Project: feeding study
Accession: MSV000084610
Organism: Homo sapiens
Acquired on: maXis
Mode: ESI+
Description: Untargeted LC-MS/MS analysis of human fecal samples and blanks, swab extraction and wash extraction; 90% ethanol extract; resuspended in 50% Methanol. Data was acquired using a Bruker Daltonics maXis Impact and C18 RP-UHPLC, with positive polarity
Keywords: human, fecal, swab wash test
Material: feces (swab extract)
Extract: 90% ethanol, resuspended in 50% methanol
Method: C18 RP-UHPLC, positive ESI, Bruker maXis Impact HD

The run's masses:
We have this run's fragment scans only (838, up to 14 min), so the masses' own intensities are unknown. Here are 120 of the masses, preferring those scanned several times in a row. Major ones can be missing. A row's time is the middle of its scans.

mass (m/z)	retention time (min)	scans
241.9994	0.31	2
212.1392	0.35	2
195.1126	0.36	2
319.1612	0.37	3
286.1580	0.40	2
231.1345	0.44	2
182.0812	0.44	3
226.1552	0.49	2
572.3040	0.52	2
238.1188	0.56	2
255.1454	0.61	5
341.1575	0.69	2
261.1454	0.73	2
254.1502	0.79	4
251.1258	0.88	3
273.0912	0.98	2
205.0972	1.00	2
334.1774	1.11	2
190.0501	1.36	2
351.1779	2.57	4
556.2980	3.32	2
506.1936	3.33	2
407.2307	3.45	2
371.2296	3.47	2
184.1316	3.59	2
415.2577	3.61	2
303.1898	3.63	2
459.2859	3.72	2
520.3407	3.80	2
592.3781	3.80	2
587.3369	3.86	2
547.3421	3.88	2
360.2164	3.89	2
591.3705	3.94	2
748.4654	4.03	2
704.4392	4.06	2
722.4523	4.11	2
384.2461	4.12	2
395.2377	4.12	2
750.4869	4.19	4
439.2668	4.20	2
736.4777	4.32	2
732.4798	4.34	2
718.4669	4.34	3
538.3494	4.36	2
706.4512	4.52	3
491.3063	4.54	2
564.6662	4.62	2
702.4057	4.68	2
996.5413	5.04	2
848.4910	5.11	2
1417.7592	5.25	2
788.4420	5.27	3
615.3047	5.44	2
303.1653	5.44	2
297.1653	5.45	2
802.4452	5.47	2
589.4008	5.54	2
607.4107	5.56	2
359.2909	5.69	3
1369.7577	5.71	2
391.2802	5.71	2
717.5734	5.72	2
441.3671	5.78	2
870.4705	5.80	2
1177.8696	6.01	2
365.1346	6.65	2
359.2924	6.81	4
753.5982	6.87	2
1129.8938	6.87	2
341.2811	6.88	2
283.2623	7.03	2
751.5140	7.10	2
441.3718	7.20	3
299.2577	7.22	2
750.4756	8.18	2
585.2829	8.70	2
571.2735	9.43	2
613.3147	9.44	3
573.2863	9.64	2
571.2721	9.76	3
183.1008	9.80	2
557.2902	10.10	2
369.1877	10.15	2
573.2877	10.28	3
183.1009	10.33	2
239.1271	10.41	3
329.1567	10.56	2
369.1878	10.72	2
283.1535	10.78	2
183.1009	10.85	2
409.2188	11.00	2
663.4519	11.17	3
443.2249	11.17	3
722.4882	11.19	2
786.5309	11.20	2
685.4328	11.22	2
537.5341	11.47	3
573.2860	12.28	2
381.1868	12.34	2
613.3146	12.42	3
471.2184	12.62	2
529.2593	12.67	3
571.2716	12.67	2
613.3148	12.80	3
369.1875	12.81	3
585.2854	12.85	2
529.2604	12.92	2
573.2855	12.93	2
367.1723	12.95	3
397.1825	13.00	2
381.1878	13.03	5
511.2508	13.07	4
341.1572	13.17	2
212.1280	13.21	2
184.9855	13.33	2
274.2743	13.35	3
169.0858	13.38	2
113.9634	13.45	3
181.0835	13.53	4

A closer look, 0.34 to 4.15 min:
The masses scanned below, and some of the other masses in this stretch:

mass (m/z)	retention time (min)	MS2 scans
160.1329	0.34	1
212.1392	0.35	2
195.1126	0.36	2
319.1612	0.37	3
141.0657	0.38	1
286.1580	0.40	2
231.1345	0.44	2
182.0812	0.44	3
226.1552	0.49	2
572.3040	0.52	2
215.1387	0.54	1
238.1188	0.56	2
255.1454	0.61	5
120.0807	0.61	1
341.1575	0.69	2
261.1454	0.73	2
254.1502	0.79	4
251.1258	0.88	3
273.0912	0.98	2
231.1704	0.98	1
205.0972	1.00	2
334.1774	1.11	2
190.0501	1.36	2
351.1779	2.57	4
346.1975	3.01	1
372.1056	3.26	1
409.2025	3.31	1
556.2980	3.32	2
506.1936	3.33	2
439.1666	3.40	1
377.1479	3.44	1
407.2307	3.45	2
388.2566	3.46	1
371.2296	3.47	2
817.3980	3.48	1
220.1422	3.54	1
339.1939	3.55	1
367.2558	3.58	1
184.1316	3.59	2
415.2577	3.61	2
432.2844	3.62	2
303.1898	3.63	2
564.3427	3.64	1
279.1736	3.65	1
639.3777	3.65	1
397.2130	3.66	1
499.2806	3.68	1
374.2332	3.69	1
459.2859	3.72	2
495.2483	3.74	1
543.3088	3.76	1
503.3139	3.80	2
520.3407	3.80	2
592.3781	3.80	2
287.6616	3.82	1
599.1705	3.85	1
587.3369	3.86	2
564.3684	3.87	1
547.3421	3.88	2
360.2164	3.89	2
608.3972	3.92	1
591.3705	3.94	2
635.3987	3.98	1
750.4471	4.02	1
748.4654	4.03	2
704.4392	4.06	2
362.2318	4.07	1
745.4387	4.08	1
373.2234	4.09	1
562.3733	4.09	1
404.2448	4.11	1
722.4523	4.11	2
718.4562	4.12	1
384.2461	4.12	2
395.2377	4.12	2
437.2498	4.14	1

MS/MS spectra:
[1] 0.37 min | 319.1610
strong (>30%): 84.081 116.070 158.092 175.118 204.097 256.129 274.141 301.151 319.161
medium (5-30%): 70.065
Ion C12H23N4O6+, likely [M+H]+ of C12H22N4O6; structure open. Class: Carboxylic acids and derivatives.
Candidates for C12H22N4O6 [M+H]+, with the chance of each:
- Imidazolone A, NC(CCCN=C1NC(=O)C(CC(O)C(O)CO)N1)C(=O)O: 42%
- NC1=NC(CC(O)C(O)CO)C(=O)N1CCCC(N)C(=O)O: 13%
- N=C1NC(=O)C(CC(O)C(O)CO)N1CCCC(N)C(=O)O: 5%
- CC1(O)NC(=NCCCC(N)C(=O)O)NC(C)(C(=O)O)C1O: 5%
- none of these: 35%
Peaks:
- 319.161 = C12H23N4O6+ precursor
- 301.151 = C12H21N4O5+ (H2O lost)
- 274.141 = C11H20N3O5+ (CH3NO lost)
- 256.129 = C11H18N3O4+ (CH5NO2 lost)
- 204.097 = C7H14N3O4+
- 175.118 = C6H15N4O2+
- 158.092 = C6H12N3O2+
- 116.070 = C5H10NO2+
- 84.081 = C5H10N+
- 70.065 = C4H8N+

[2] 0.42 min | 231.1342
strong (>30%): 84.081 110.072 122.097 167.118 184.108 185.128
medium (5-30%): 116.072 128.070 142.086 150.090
Ion C10H19N2O4+, likely [M+H]+ of C10H18N2O4; structure open. This scan alone may not settle the call.
Peaks:
- 185.128 = C9H17N2O2+ (CH2O2 lost)
- 167.118 = C9H15N2O+ (CH2O2 + H2O lost)
- 150.090 = C9H12NO+
- 142.086 = C7H12NO2+ (C3H7NO2 lost)
- 128.070 = C6H10NO2+
- 122.097 = C8H12N+
- 116.072 = C5H10NO2+
- 84.081 = C5H10N+

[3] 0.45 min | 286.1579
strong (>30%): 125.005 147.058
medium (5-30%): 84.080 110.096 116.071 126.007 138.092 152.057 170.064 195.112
Ion C13H24N3O2S+, likely [M+H]+ of C13H23N3O2S; structure open.
Candidates for C13H23N3O2S [M+H]+, with the chance of each:
- CNC(C=O)NCCSCc1ccc(CN(C)C)o1: 8%
- CN(C)Cc1ccc(CSCCNC(=O)N(C)C)o1 (in silico): 6%
- none of these: 86%
Peaks:
- 195.112 = C10H15N2O2+ (C3H9NS lost)
- 170.064 = C8H12NOS+
- 147.058 = C5H11N2OS+
- 138.092 = C8H12NO+
- 125.005 = C6H5OS+
- 116.071 = C5H10NO2+
- 110.096 = C7H12N+
- 84.080 = C5H10N+

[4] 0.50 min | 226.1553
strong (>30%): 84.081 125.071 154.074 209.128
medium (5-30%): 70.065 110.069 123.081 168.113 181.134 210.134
Ion C11H20N3O2+, likely [M+H]+ of C11H19N3O2; structure open. This scan alone may not settle the call.
Peaks:
- 209.128 = C11H17N2O2+ (NH3 lost)
- 181.134 = C10H17N2O+ (CH3NO lost)
- 168.113 = C8H14N3O+ (C3H6O lost)
- 125.071 = C6H9N2O+
- 110.069 = C5H8N3+
- 84.081 = C5H10N+
- 70.065 = C4H8N+

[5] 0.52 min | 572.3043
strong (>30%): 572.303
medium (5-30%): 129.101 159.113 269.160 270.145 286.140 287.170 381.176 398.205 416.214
No annotation.

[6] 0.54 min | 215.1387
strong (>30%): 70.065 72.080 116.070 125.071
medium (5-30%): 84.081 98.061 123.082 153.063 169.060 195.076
Ion C10H19N2O3+, likely [M+H]+ of C10H18N2O3; structure open. Class: Carboxylic acids and derivatives.
Peaks:
- 125.071 = C6H9N2O+ (C4H10O2 lost)
- 116.070 = C5H10NO2+ (C5H9NO lost)
- 98.061 = C5H8NO+
- 84.081 = C5H10N+
- 72.080 = C4H10N+
- 70.065 = C4H8N+

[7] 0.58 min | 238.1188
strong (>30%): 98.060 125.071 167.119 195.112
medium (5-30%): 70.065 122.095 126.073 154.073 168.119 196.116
Ion formula probably C11H16N3O3+.
Peaks:
- 195.112 = C10H15N2O2+ (HNCO lost)
- 167.119 = C9H15N2O+ (C2HNO2 lost)
- 125.071 = C6H9N2O+
- 122.095 = C8H12N+
- 98.060 = C5H8NO+
- 70.065 = C4H8N+

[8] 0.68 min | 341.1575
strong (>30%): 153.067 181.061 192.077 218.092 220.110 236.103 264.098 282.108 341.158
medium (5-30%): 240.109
Unassigned.

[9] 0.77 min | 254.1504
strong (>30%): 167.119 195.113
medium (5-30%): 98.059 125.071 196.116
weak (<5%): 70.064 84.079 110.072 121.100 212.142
Ion C12H20N3O3+, likely [M+H]+ of C12H19N3O3; structure open. This scan alone may not settle the call.
Candidates for C12H19N3O3 [M+H]+, with the chance of each:
- CC(=O)NCCCC1NC(=O)C2CCCN2C1=O (in silico): 19%
- none of these: 81%
Peaks:
- 195.113 = C10H15N2O2+ (C2H5NO lost)
- 167.119 = C9H15N2O+ (C3H5NO2 lost)
- 125.071 = C6H9N2O+
- 121.100 = C9H13+
- 98.059 = C5H8NO+
- 84.079 = C5H10N+
- 70.064 = C4H8N+

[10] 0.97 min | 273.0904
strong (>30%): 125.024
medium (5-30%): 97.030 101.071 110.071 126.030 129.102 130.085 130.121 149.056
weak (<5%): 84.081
Ion formula probably C11H17N2O4S+.
Candidates for C11H16N2O4S [M+H]+, with the chance of each:
- CSCCC(N)C(=O)NCc1ccc(C(=O)O)o1: 43%
- none of these: 57%
Peaks:
- 149.056 = C4H9N2O4+
- 130.085 = C6H12NO2+
- 129.102 = C6H13N2O+
- 125.024 = C6H5O3+
- 101.071 = C4H9N2O+
- 97.030 = C5H5O2+
- 84.081 = C5H10N+

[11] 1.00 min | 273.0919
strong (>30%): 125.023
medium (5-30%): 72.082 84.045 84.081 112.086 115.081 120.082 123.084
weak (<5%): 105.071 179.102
Small ions: 84.081 C5H10N+, 84.045 C4H6NO+, 72.082 C4H10N+.

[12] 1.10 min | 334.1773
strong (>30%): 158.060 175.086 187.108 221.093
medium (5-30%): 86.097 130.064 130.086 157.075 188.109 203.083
Ion C17H24N3O4+, likely [M+H]+ of C17H23N3O4; structure open. Class: Carboxylic acids and derivatives.
Candidates for C17H23N3O4 [M+H]+, with the chance of each:
- CC(C)CC(NC(=O)C(N)CC1C(=O)Nc2ccccc21)C(=O)O: 11%
- CC(C)CC(N)C(=O)NC(CC1C(=O)Nc2ccccc21)C(=O)O (in silico): 4%
- none of these: 85%
Peaks:
- 221.093 = C11H13N2O3+
- 203.083 = C16H11+
- 187.108 = C8H15N2O3+
- 175.086 = C10H11N2O+
- 158.060 = C10H8NO+
- 157.075 = C10H9N2+
- 130.086 = C6H12NO2+
- 130.064 = C9H8N+
- 86.097 = C5H12N+

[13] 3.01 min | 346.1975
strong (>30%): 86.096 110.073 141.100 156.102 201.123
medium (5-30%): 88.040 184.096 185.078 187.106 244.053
Ion C15H28N3O6+, likely [M+H]+ of C15H27N3O6; structure open.
Candidates for C15H27N3O6 [M+H]+, with the chance of each:
- Asp-Ile-Val, CCC(C)C(NC(=O)C(N)CC(=O)O)C(=O)NC(C(=O)O)C(C)C: 15%
- Asp-Leu-Val, CC(C)CC(NC(=O)C(N)CC(=O)O)C(=O)NC(C(=O)O)C(C)C: 12%
- none of these: 73%
Peaks:
- 201.123 = C9H17N2O3+
- 187.106 = C8H15N2O3+
- 184.096 = C9H14NO3+
- 156.102 = C8H14NO2+
- 141.100 = C7H13N2O+
- 88.040 = C3H6NO2+
- 86.096 = C5H12N+

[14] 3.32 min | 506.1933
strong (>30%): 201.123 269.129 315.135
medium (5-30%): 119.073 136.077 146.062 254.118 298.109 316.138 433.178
Ion C27H28N3O7+, likely [M+H]+ of C27H27N3O7; structure open.
Candidates for C27H27N3O7 [M+H]+, with the chance of each:
- NC1Cc2ccc(O)c(c2)Oc2ccc(cc2)CC(C(=O)O)NC(=O)C(Cc2ccc(O)cc2)NC1=O (in silico): 14%
- NC1Cc2ccc(cc2)Oc2cc(ccc2O)CC(C(=O)O)N=C(O)C(Cc2ccc(O)cc2)N=C1O (in silico): 3%
- none of these: 83%
Peaks:
- 433.178 = C25H25N2O5+ (C2H3NO2 lost)
- 254.118 = C16H16NO2+
- 201.123 = C9H17N2O3+

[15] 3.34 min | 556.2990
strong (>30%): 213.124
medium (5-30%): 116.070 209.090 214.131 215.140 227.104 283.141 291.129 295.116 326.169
Ion C25H42N5O9+, likely [M+H]+ of C25H41N5O9; structure open. This scan alone may not settle the call.
Candidates for C25H41N5O9 [M+H]+, with the chance of each:
- CC(=O)NC(C(=O)NC(C(=O)NC(C(=O)N1CCCC1C(=O)N1CCCC1C(=O)O)C(C)C)C(C)O)C(C)O (in silico): 19%
- none of these: 81%
Peaks:
- 209.090 = C10H13N2O3+
- 116.070 = C5H10NO2+

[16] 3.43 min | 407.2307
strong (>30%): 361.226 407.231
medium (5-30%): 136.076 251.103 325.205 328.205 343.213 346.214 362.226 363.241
Level 4: C25H30N2O3 | [M+H]+.
Peaks:
- 407.231 = C25H31N2O3+ precursor
- 363.241 = C24H31N2O+ (CO2 lost)
- 361.226 = C24H29N2O+ (CH2O2 lost)
- 346.214 = C24H28NO+ (CH3NO2 lost)
- 328.205 = C24H26N+ (CH5NO3 lost)
- 251.103 = C17H15O2+
- 136.076 = C8H10NO+

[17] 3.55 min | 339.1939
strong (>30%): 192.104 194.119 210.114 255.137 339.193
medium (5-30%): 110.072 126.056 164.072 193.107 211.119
No confident match or formula.

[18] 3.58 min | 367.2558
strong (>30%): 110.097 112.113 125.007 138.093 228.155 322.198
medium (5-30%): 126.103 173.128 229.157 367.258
Neutral losses: C2H7N to 322.198. Small ions: 138.093 C8H12NO+, 112.113 C7H14N+, 110.097 C7H12N+.

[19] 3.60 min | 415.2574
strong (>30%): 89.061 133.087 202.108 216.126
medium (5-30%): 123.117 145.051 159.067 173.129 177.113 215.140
[M+H]+ of C18H38O10, probably Nonaethylene glycol, OCCOCCOCCOCCOCCOCCOCCOCCOCCO.
Candidates for C18H38O10 [M+H]+, with the chance of each:
- Nonaethylene glycol, OCCOCCOCCOCCOCCOCCOCCOCCOCCO: 75%
- none of these: 25%
Peaks:
- 215.140 = C15H19O+
- 177.113 = C8H17O4+ from *CCOCCOCCOCCO
- 133.087 = C6H13O3+ from *CCOCCOCCO
- 123.117 = C9H15+
- 89.061 = C4H9O2+ from *CCOCCO

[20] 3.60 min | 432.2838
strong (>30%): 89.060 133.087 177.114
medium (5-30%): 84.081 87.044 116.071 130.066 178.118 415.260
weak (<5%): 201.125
Elutes with scan 19, and the two masses fit one molecule, C18H38O10, as [M+H]+ there and [M+NH4]+ here. The ion is then C18H42NO10+.
Peaks:
- 201.125 = C14H17O+
- 133.087 = C6H13O3+
- 89.060 = C4H9O2+
- 87.044 = C4H7O2+

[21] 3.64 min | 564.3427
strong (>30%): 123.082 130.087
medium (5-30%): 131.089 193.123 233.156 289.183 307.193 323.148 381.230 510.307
Neutral losses: 3 H2O to 510.307. Small ions: 130.087 C6H12NO2+.

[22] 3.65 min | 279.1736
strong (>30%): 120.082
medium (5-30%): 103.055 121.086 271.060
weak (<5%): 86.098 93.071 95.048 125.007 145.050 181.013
Ion C15H23N2O3+, likely [M+H]+ of C15H22N2O3; structure open. Class: Carboxylic acids and derivatives.
Candidates for C15H22N2O3 [M+H]+, with the chance of each:
- H-Phe-Leu-OH, CC(C)CC(NC(=O)C(N)Cc1ccccc1)C(=O)O: 13%
- H-Ile-Phe, CCC(C)C(N)C(=O)NC(Cc1ccccc1)C(=O)O: 4%
- Phenylalanylisoleucine, CCC(C)C(NC(=O)C(N)Cc1ccccc1)C(=O)O: 4%
- none of these: 79%
Peaks:
- 120.082 = C8H10N+
- 103.055 = C8H7+
- 86.098 = C5H12N+

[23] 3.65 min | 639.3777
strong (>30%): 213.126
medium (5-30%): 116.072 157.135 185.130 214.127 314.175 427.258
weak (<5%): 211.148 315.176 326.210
Ion C30H51N6O9+, likely [M+H]+ of C30H50N6O9; structure open.
Peaks:
- 314.175 = C19H24NO3+
- 213.126 = C15H17O+
- 116.072 = C5H10NO2+

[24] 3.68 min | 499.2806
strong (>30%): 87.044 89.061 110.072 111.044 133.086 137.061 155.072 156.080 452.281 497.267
Small ions: 89.061 C4H9O2+, 87.044 C4H7O2+.

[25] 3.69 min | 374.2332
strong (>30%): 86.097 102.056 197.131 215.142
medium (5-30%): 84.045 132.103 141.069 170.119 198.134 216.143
Small ions: 102.056 C4H8NO2+, 86.097 C5H12N+, 84.045 C4H6NO+.

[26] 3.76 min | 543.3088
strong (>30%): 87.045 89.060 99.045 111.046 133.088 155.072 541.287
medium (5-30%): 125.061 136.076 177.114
Tentative formulas, best first: C27H47N2O7S+ 0.11. Small ions: 125.061 C7H9O2+, 89.060 C4H9O2+, 87.045 C4H7O2+.

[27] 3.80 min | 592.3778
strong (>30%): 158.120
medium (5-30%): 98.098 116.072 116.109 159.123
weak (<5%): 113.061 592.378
Small ions: 98.098 C6H12N+.

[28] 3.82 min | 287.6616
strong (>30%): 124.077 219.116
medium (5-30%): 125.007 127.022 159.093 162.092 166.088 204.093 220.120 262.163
Not annotated.

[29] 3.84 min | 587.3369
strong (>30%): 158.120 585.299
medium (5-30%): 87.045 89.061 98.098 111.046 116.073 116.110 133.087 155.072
Small ions: 89.061 C4H9O2+, 87.045 C4H7O2+.

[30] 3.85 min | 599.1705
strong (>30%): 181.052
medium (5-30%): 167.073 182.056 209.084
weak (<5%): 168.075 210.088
Not annotated.

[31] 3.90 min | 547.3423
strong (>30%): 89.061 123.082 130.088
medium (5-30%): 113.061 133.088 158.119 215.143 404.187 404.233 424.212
Small ions: 89.061 C4H9O2+.

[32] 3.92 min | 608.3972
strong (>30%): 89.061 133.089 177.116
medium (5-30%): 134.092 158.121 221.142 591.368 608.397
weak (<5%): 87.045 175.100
Neutral losses: NH3 to 591.368. Small ions: 89.061 C4H9O2+.

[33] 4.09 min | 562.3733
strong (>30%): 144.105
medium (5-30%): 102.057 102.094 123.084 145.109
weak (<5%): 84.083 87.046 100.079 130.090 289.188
Ion formula probably C32H52NO7+. Some main peaks are unassigned, so the spectrum may be mixed.

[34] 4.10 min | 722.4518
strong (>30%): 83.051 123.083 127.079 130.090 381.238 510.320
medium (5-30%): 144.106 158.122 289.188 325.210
Ion formula probably C32H68NO16+. This ion alone may not settle the call. Some main peaks are unassigned, so the spectrum may be mixed.

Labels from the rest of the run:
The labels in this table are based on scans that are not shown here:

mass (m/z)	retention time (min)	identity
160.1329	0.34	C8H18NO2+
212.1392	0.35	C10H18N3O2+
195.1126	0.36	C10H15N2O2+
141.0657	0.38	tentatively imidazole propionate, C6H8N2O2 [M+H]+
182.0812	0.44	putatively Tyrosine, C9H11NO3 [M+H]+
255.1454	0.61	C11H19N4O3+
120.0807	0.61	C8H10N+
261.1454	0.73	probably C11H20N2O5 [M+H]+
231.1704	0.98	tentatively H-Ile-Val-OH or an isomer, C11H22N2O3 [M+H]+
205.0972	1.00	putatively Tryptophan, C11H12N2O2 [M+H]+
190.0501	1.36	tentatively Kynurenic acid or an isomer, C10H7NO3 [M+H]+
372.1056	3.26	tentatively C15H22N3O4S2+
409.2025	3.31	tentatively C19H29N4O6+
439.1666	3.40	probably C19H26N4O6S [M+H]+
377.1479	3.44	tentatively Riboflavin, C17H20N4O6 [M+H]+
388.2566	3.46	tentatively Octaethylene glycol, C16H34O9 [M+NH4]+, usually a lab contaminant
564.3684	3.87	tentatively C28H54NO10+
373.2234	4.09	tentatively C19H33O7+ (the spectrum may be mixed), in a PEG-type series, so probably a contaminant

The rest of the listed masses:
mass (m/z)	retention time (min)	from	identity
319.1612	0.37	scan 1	probably C12H22N4O6 [M+H]+
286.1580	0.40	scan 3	probably C13H23N3O2S [M+H]+
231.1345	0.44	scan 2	probably C10H18N2O4 [M+H]+
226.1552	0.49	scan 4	probably C11H19N3O2 [M+H]+
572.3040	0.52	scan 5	not assigned
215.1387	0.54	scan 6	probably C10H18N2O3 [M+H]+
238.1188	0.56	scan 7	tentatively C11H16N3O3+
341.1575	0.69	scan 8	not assigned
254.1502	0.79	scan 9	probably C12H19N3O3 [M+H]+
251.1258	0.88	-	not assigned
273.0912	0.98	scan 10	tentatively C11H17N2O4S+
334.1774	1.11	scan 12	probably C17H23N3O4 [M+H]+
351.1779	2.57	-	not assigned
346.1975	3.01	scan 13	probably C15H27N3O6 [M+H]+
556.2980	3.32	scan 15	probably C25H41N5O9 [M+H]+
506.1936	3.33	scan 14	probably C27H27N3O7 [M+H]+
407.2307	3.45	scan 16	probably C25H30N2O3 [M+H]+
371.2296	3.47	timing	probably [M+H]+ of the molecule that gives 388.2566 (tentatively Octaethylene glycol), usually a lab contaminant
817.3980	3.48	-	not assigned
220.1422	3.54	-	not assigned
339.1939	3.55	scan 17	not assigned
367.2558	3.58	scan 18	not assigned
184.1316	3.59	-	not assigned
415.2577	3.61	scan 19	likely Nonaethylene glycol, C18H38O10 [M+H]+, usually a lab contaminant
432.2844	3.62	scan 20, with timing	probably [M+NH4]+ of the molecule that gives 415.2577 (likely Nonaethylene glycol), usually a lab contaminant
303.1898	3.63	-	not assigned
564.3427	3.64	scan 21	not assigned
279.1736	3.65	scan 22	probably C15H22N2O3 [M+H]+
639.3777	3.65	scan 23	probably C30H50N6O9 [M+H]+
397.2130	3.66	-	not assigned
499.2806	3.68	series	likely an ethoxylated polymer, in a series with steps of C2H4O
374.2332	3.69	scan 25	not assigned
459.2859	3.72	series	likely an ethoxylated polymer, in a series with steps of C2H4O
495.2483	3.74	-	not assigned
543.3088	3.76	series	likely an ethoxylated polymer, in a series with steps of C2H4O
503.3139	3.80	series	likely an ethoxylated polymer, in a series with steps of C2H4O
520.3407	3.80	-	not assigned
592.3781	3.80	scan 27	not assigned
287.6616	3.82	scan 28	not assigned
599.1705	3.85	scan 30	not assigned
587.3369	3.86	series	likely an ethoxylated polymer, in a series with steps of C2H4O
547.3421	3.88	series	likely an ethoxylated polymer, in a series with steps of C2H4O
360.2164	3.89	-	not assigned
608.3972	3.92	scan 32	not assigned
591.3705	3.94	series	likely an ethoxylated polymer, in a series with steps of C2H4O
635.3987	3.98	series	likely an ethoxylated polymer, in a series with steps of C2H4O
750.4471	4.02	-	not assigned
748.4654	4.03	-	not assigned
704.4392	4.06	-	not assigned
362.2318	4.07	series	likely an ethoxylated polymer, in a series with steps of C2H4O
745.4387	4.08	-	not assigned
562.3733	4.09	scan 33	tentatively C32H52NO7+ (the spectrum may be mixed)
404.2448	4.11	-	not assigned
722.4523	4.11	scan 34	tentatively C32H68NO16+ (the spectrum may be mixed)
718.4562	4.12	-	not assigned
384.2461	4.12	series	likely an ethoxylated polymer, in a series with steps of C2H4O
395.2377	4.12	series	likely an ethoxylated polymer, in a series with steps of C2H4O
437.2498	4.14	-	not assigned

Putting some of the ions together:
- At 3.46 min, 2 masses probably come from one molecule, tentatively Octaethylene glycol (C16H34O9), usually a lab contaminant: 388.2566 [M+NH4]+ and 371.2296 [M+H]+.
- At 3.61 min, 2 masses probably come from one molecule, likely Nonaethylene glycol (C18H38O10), usually a lab contaminant: 415.2577 [M+H]+ and 432.2844 [M+NH4]+.